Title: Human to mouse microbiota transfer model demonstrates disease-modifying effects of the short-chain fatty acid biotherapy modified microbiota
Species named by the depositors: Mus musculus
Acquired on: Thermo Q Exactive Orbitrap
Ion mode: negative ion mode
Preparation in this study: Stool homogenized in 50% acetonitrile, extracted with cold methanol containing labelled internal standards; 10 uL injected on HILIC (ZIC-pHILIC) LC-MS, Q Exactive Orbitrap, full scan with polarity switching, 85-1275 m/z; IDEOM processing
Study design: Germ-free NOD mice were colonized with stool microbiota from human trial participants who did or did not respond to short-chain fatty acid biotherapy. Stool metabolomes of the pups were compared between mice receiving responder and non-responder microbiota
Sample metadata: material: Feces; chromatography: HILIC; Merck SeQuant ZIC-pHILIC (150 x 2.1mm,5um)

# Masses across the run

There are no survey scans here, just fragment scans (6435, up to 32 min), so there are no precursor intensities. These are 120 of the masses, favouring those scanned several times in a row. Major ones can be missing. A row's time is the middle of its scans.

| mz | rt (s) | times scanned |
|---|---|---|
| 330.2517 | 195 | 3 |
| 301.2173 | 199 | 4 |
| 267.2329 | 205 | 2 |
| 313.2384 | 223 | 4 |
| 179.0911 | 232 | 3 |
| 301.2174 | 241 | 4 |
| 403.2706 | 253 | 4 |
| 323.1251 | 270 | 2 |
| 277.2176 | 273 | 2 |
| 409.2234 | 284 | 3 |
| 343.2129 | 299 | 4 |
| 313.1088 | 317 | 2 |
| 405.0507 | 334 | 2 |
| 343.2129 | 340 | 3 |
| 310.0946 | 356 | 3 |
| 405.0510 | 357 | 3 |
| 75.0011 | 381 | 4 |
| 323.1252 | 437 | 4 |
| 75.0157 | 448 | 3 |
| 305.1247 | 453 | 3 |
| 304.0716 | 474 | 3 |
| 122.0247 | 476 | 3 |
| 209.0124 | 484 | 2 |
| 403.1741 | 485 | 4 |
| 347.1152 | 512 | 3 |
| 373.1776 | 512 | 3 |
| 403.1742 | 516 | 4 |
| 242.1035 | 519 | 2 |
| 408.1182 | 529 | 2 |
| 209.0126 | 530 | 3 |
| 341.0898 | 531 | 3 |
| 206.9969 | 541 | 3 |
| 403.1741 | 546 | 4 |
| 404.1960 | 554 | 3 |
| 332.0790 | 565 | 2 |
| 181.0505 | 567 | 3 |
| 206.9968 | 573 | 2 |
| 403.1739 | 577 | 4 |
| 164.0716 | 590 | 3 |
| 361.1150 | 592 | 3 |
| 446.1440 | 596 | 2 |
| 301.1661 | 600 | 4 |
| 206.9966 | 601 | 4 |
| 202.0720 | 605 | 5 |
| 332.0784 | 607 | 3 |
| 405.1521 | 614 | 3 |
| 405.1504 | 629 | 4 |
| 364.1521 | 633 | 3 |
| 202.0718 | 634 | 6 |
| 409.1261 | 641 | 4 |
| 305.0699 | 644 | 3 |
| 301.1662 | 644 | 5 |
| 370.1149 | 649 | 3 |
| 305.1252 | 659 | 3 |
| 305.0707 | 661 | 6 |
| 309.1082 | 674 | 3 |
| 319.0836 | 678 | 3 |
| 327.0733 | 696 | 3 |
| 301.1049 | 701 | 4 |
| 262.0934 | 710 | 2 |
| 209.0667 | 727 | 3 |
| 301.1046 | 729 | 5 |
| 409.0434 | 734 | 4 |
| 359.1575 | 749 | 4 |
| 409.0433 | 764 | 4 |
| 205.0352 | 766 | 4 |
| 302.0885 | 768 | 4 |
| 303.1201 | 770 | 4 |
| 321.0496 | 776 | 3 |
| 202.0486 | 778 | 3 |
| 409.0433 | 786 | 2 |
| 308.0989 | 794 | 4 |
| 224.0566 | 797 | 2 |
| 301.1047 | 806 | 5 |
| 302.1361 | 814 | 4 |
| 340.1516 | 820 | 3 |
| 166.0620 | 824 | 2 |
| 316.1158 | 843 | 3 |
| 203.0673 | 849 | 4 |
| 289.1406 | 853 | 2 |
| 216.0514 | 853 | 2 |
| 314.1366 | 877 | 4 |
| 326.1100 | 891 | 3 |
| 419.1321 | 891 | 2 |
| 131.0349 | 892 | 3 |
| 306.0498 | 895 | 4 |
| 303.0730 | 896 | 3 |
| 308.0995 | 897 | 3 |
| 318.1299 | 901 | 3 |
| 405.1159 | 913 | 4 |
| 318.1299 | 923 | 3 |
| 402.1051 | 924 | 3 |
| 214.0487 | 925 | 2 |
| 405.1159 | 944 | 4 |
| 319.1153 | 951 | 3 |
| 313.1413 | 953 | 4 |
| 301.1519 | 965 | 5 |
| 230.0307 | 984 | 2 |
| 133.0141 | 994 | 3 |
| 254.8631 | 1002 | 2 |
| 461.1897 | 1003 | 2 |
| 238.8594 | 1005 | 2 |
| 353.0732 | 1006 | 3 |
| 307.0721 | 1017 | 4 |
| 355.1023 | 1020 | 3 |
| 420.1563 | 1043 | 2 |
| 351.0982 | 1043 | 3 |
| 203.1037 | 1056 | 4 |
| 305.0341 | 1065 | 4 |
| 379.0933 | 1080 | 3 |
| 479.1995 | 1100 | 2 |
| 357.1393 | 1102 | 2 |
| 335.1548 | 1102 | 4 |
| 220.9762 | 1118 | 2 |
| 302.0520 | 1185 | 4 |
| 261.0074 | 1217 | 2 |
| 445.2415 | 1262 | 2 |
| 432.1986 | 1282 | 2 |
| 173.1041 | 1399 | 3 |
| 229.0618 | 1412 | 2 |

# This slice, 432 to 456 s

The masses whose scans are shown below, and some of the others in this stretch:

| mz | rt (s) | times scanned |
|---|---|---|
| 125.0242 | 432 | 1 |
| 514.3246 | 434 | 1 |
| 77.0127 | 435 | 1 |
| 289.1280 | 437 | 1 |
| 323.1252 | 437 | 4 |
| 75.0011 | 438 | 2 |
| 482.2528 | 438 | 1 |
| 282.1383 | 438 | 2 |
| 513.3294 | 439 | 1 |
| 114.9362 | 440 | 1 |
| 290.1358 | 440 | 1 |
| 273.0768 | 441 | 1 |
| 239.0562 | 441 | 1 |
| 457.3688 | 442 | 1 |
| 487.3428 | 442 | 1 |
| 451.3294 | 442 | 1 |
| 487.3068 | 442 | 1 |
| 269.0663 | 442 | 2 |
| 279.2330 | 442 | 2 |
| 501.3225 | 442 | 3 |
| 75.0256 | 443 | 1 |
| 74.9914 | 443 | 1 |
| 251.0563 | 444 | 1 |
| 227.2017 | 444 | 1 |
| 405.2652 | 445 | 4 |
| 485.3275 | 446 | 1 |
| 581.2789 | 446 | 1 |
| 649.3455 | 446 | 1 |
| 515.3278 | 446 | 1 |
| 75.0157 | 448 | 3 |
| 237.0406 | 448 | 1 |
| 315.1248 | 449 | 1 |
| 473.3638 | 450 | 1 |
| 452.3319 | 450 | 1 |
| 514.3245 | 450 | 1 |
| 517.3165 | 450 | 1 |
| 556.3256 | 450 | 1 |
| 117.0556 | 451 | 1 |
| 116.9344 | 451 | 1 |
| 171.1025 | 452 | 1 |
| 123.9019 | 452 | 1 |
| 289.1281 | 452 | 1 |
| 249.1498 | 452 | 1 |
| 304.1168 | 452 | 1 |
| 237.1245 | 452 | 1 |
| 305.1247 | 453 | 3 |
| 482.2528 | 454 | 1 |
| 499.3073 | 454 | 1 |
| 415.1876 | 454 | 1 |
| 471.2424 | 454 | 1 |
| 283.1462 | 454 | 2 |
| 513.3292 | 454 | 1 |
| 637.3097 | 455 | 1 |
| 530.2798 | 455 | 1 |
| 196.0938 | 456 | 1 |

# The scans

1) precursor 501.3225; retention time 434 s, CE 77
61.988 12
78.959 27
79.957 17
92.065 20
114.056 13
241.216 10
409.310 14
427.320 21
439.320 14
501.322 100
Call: Tentative composition C30H45O6-.

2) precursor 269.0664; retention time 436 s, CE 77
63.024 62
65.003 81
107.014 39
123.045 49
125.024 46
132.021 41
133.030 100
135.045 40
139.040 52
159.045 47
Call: Tentative composition C12H13O7-. The spectrum may be mixed.
Assigned peaks: m/z 159.045 C10H7O2- | m/z 139.040 C7H7O3- | m/z 135.045 C8H7O2- | m/z 133.030 C8H5O2- | m/z 125.024 C6H5O3- | m/z 123.045 C7H7O2- | m/z 65.003 C4HO- | m/z 63.024 C5H3-

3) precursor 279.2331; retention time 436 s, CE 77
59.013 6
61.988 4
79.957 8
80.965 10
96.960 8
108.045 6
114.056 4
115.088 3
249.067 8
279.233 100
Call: The ion is C18H31O2-.

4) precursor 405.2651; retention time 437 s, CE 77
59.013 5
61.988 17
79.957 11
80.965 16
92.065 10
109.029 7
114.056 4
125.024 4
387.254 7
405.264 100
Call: Neutral losses: H2O to 387.254. By mass alone: 125.024 C6H5O3-, 114.056 C5H8NO2-, 109.029 C6H5O2-, 59.013 C2H3O2-.

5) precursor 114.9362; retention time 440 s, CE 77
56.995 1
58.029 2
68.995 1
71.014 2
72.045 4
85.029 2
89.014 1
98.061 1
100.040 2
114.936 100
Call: Unknown.

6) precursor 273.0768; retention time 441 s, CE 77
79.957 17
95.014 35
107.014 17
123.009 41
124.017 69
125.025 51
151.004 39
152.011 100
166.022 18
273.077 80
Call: Likely formula C15H14O5 ([M-H]-, ion C15H13O5-). Likely class: Stilbenes.
Assigned peaks: m/z 273.077 precursor | m/z 152.011 C7H4O4-• | m/z 125.025 C6H5O3- | m/z 124.017 C6H4O3-• | m/z 95.014 C5H3O2-

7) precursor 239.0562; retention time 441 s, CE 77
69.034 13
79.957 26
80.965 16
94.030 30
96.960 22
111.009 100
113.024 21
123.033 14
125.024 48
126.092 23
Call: Tentative composition C11H11O6-.
Assigned peaks: m/z 125.024 C6H5O3- | m/z 113.024 C5H5O3- | m/z 111.009 C5H3O3- | m/z 69.034 C4H5O-

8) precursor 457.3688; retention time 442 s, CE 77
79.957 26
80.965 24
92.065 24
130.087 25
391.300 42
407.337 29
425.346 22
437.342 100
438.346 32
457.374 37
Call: The ion is C30H49O3-.

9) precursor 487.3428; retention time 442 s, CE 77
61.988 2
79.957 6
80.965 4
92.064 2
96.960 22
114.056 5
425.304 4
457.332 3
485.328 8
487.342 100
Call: Tentative composition C30H47O5-.

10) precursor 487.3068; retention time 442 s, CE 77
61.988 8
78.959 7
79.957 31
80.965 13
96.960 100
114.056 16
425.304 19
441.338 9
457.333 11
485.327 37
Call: By mass alone: 114.056 C5H8NO2-. The spectrum may be mixed.

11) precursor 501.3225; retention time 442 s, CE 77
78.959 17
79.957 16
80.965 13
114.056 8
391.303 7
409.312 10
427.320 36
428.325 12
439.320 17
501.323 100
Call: The ion is C30H45O6-.

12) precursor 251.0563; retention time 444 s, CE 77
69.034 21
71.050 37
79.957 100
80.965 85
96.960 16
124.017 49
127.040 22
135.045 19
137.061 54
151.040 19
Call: Tentative composition C12H11O6-.
Assigned peaks: m/z 151.040 C8H7O3- | m/z 137.061 C8H9O2- | m/z 135.045 C8H7O2- | m/z 127.040 C6H7O3- | m/z 124.017 C6H4O3-• | m/z 71.050 C4H7O- | m/z 69.034 C4H5O-

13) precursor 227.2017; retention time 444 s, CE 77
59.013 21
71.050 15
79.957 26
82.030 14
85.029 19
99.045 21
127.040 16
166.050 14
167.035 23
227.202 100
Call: Tentative composition C14H27O2-. The spectrum may be mixed.

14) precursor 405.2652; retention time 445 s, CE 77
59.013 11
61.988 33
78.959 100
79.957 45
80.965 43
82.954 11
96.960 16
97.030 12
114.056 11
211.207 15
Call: The ion is C24H37O5-. This scan alone may not settle the call. Some main peaks are unassigned, so the spectrum may be mixed.

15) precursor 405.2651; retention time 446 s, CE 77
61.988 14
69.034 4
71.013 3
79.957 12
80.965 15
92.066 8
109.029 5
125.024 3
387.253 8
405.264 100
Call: The ion is C24H37O5-. This scan alone may not settle the call.

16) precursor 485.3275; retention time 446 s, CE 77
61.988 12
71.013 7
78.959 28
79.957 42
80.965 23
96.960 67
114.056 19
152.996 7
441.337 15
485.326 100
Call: Neutral losses: CO2 to 441.337. By mass alone: 114.056 C5H8NO2-, 71.013 C3H3O2-.

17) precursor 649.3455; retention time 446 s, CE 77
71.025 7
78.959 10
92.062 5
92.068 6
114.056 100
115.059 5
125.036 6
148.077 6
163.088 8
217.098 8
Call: By mass alone: 125.036 C5H5N2O2-, 114.056 C5H8NO2-, 71.025 C2H3N2O-.

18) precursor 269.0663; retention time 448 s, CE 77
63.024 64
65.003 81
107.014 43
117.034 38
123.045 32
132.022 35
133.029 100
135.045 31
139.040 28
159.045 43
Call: Tentative composition C12H13O7-. The spectrum may be mixed.
Assigned peaks: m/z 159.045 C10H7O2- | m/z 139.040 C7H7O3- | m/z 135.045 C8H7O2- | m/z 133.029 C8H5O2- | m/z 123.045 C7H7O2- | m/z 117.034 C8H5O- | m/z 65.003 C4HO- | m/z 63.024 C5H3-

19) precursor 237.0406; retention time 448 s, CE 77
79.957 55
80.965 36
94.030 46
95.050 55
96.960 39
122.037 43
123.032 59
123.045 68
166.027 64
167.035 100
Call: Likely formula C11H10O6 ([M-H]-, ion C11H9O6-).
Assigned peaks: m/z 167.035 C8H7O4- (C3H2O2 lost) | m/z 166.027 C8H6O4-• | m/z 123.045 C7H7O2- | m/z 122.037 C7H6O2-•

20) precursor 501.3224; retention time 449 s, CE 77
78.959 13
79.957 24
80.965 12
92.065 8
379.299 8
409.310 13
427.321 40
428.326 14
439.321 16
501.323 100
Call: The ion is C30H45O6-.
Assigned peaks: m/z 501.323 precursor | m/z 439.321 C29H43O3- (CH2O3 lost) | m/z 427.321 C28H43O3- (C2H2O3 lost) | m/z 409.310 C28H41O2- (C2H4O4 lost) | m/z 379.299 C27H39O-

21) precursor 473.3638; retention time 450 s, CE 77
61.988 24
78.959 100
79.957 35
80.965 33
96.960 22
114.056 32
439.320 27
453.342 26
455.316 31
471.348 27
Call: By mass alone: 114.056 C5H8NO2-.

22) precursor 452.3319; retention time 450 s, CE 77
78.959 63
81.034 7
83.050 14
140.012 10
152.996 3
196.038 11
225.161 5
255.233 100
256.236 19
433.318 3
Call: By mass alone: 83.050 C5H7O-, 81.034 C5H5O-. The spectrum may be mixed.

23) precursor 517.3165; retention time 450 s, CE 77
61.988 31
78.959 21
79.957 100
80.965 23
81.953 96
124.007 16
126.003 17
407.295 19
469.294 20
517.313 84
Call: Tentative composition C30H45O7-.

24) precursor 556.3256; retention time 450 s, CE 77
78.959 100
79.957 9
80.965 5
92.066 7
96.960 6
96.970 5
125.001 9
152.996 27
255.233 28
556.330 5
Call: Formula candidates: C25H51NO10P- 0.85. Assuming C25H51NO10P-: fragments: 255.233 C16H31O2-, 152.996 C3H6O5P-, 125.001 C2H6O4P-, 96.970 H2O4P-, 78.959 O3P-.

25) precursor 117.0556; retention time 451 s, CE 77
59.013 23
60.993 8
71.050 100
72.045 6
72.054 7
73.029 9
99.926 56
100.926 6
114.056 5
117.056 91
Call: The ion is C5H9O3-. Likely class: Fatty Acyls.
Assigned peaks: m/z 117.056 precursor | m/z 73.029 C3H5O2- (C2H4O lost) | m/z 71.050 C4H7O- (CH2O2 lost) | m/z 60.993 CHO3- (C4H8 lost) | m/z 59.013 C2H3O2- (C3H6O lost)

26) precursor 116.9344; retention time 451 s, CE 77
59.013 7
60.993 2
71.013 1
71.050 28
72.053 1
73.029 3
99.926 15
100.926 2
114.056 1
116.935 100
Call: No annotation. The spectrum may be mixed.

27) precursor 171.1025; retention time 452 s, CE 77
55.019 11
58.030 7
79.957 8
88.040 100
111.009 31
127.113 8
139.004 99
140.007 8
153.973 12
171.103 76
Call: Tentative composition C9H15O3-. May be an in-source fragment. Some main peaks are unassigned, so the spectrum may be mixed.

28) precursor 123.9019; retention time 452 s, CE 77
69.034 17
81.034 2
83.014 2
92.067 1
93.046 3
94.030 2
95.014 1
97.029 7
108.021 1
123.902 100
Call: No annotation.

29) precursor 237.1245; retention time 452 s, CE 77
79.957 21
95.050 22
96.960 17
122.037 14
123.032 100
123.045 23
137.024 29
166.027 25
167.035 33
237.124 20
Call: Tentative composition C12H17N2O3-. The spectrum may be mixed.
Assigned peaks: m/z 237.124 precursor | m/z 137.024 C7H5O3- | m/z 123.045 C7H7O2- | m/z 123.032 C6H5NO2-• | m/z 122.037 C7H6O2-• | m/z 95.050 C6H7O-

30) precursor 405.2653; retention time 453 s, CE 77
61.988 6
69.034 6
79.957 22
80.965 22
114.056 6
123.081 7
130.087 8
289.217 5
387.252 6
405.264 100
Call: The ion is C24H37O5-.

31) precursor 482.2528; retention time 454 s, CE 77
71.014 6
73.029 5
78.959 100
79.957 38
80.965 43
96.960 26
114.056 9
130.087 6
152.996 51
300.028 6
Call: Tentative composition C21H41NO9P-.
Assigned peaks: m/z 152.996 C3H6O5P- | m/z 130.087 C6H12NO2- | m/z 114.056 C5H8NO2- | m/z 78.959 O3P- | m/z 73.029 C3H5O2- | m/z 71.014 C3H3O2-

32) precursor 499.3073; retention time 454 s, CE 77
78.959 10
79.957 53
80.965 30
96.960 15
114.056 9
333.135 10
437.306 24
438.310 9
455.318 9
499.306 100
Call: Tentative composition C30H43O6-. Another ion of the same compound would help confirm this.

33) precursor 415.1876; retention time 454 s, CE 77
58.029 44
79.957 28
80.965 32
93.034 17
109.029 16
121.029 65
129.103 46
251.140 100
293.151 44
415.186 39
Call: Tentative composition C22H27N2O6-.
Assigned peaks: m/z 415.186 precursor | m/z 293.151 C15H21N2O4- | m/z 251.140 C13H19N2O3- | m/z 129.103 C6H13N2O- | m/z 121.029 C7H5O2- | m/z 109.029 C6H5O2- | m/z 93.034 C6H5O- | m/z 58.029 C2H4NO-

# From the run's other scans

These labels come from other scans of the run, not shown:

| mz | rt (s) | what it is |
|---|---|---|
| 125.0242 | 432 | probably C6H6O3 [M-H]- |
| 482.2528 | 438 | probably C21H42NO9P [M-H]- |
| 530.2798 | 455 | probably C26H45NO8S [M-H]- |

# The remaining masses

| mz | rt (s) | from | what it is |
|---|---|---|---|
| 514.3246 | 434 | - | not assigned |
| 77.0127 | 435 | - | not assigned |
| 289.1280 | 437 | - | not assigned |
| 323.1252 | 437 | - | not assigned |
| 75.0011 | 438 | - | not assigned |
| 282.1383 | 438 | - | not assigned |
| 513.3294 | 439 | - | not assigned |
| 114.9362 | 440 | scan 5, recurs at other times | not assigned (perhaps background, or a peak's tail) |
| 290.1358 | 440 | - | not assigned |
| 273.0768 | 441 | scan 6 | probably C15H14O5 [M-H]- |
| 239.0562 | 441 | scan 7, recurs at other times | tentatively C11H11O6- (perhaps background, or a peak's tail) |
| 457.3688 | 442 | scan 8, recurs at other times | probably C30H49O3- (perhaps background, or a peak's tail) |
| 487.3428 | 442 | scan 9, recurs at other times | tentatively C30H47O5- (perhaps background, or a peak's tail) |
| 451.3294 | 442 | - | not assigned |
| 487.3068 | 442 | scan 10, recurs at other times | not assigned (perhaps background, or a peak's tail) |
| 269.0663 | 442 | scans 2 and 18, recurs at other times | tentatively C12H13O7- (the spectrum may be mixed) (perhaps background, or a peak's tail) |
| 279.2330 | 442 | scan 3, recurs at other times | probably C18H31O2- (perhaps background, or a peak's tail) |
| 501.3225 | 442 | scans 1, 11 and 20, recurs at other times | tentatively C30H45O6- (perhaps background, or a peak's tail) |
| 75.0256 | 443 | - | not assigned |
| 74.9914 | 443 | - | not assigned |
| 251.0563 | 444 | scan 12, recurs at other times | tentatively C12H11O6- (perhaps background, or a peak's tail) |
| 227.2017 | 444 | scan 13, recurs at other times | tentatively C14H27O2- (the spectrum may be mixed) (perhaps background, or a peak's tail) |
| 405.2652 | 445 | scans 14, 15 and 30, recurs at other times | probably C24H37O5- (the spectrum may be mixed) (perhaps background, or a peak's tail) |
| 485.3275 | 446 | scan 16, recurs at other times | not assigned (perhaps background, or a peak's tail) |
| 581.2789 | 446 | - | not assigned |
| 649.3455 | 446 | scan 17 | not assigned |
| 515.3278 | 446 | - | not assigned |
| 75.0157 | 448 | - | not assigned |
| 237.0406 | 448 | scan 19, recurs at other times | probably C11H10O6 [M-H]- (perhaps background, or a peak's tail) |
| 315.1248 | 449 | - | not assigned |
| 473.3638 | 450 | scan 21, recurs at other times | not assigned (perhaps background, or a peak's tail) |
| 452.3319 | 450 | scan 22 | not assigned |
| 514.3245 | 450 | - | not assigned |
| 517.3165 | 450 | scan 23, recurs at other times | tentatively C30H45O7- (perhaps background, or a peak's tail) |
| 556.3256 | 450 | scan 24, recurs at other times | not assigned (perhaps background, or a peak's tail) |
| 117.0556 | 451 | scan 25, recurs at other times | C5H9O3- (perhaps background, or a peak's tail) |
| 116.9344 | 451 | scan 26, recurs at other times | not assigned (perhaps background, or a peak's tail) |
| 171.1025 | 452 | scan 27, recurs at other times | tentatively C9H15O3- (the spectrum may be mixed) (perhaps background, or a peak's tail) |
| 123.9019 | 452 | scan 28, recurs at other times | not assigned (perhaps background, or a peak's tail) |
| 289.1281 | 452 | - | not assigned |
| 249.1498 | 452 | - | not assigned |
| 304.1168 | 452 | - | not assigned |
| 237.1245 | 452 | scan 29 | tentatively C12H17N2O3- (the spectrum may be mixed) |
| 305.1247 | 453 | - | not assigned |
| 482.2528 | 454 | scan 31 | tentatively C21H41NO9P- |
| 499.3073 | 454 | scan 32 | tentatively C30H43O6- |
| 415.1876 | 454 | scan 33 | tentatively C22H27N2O6- |
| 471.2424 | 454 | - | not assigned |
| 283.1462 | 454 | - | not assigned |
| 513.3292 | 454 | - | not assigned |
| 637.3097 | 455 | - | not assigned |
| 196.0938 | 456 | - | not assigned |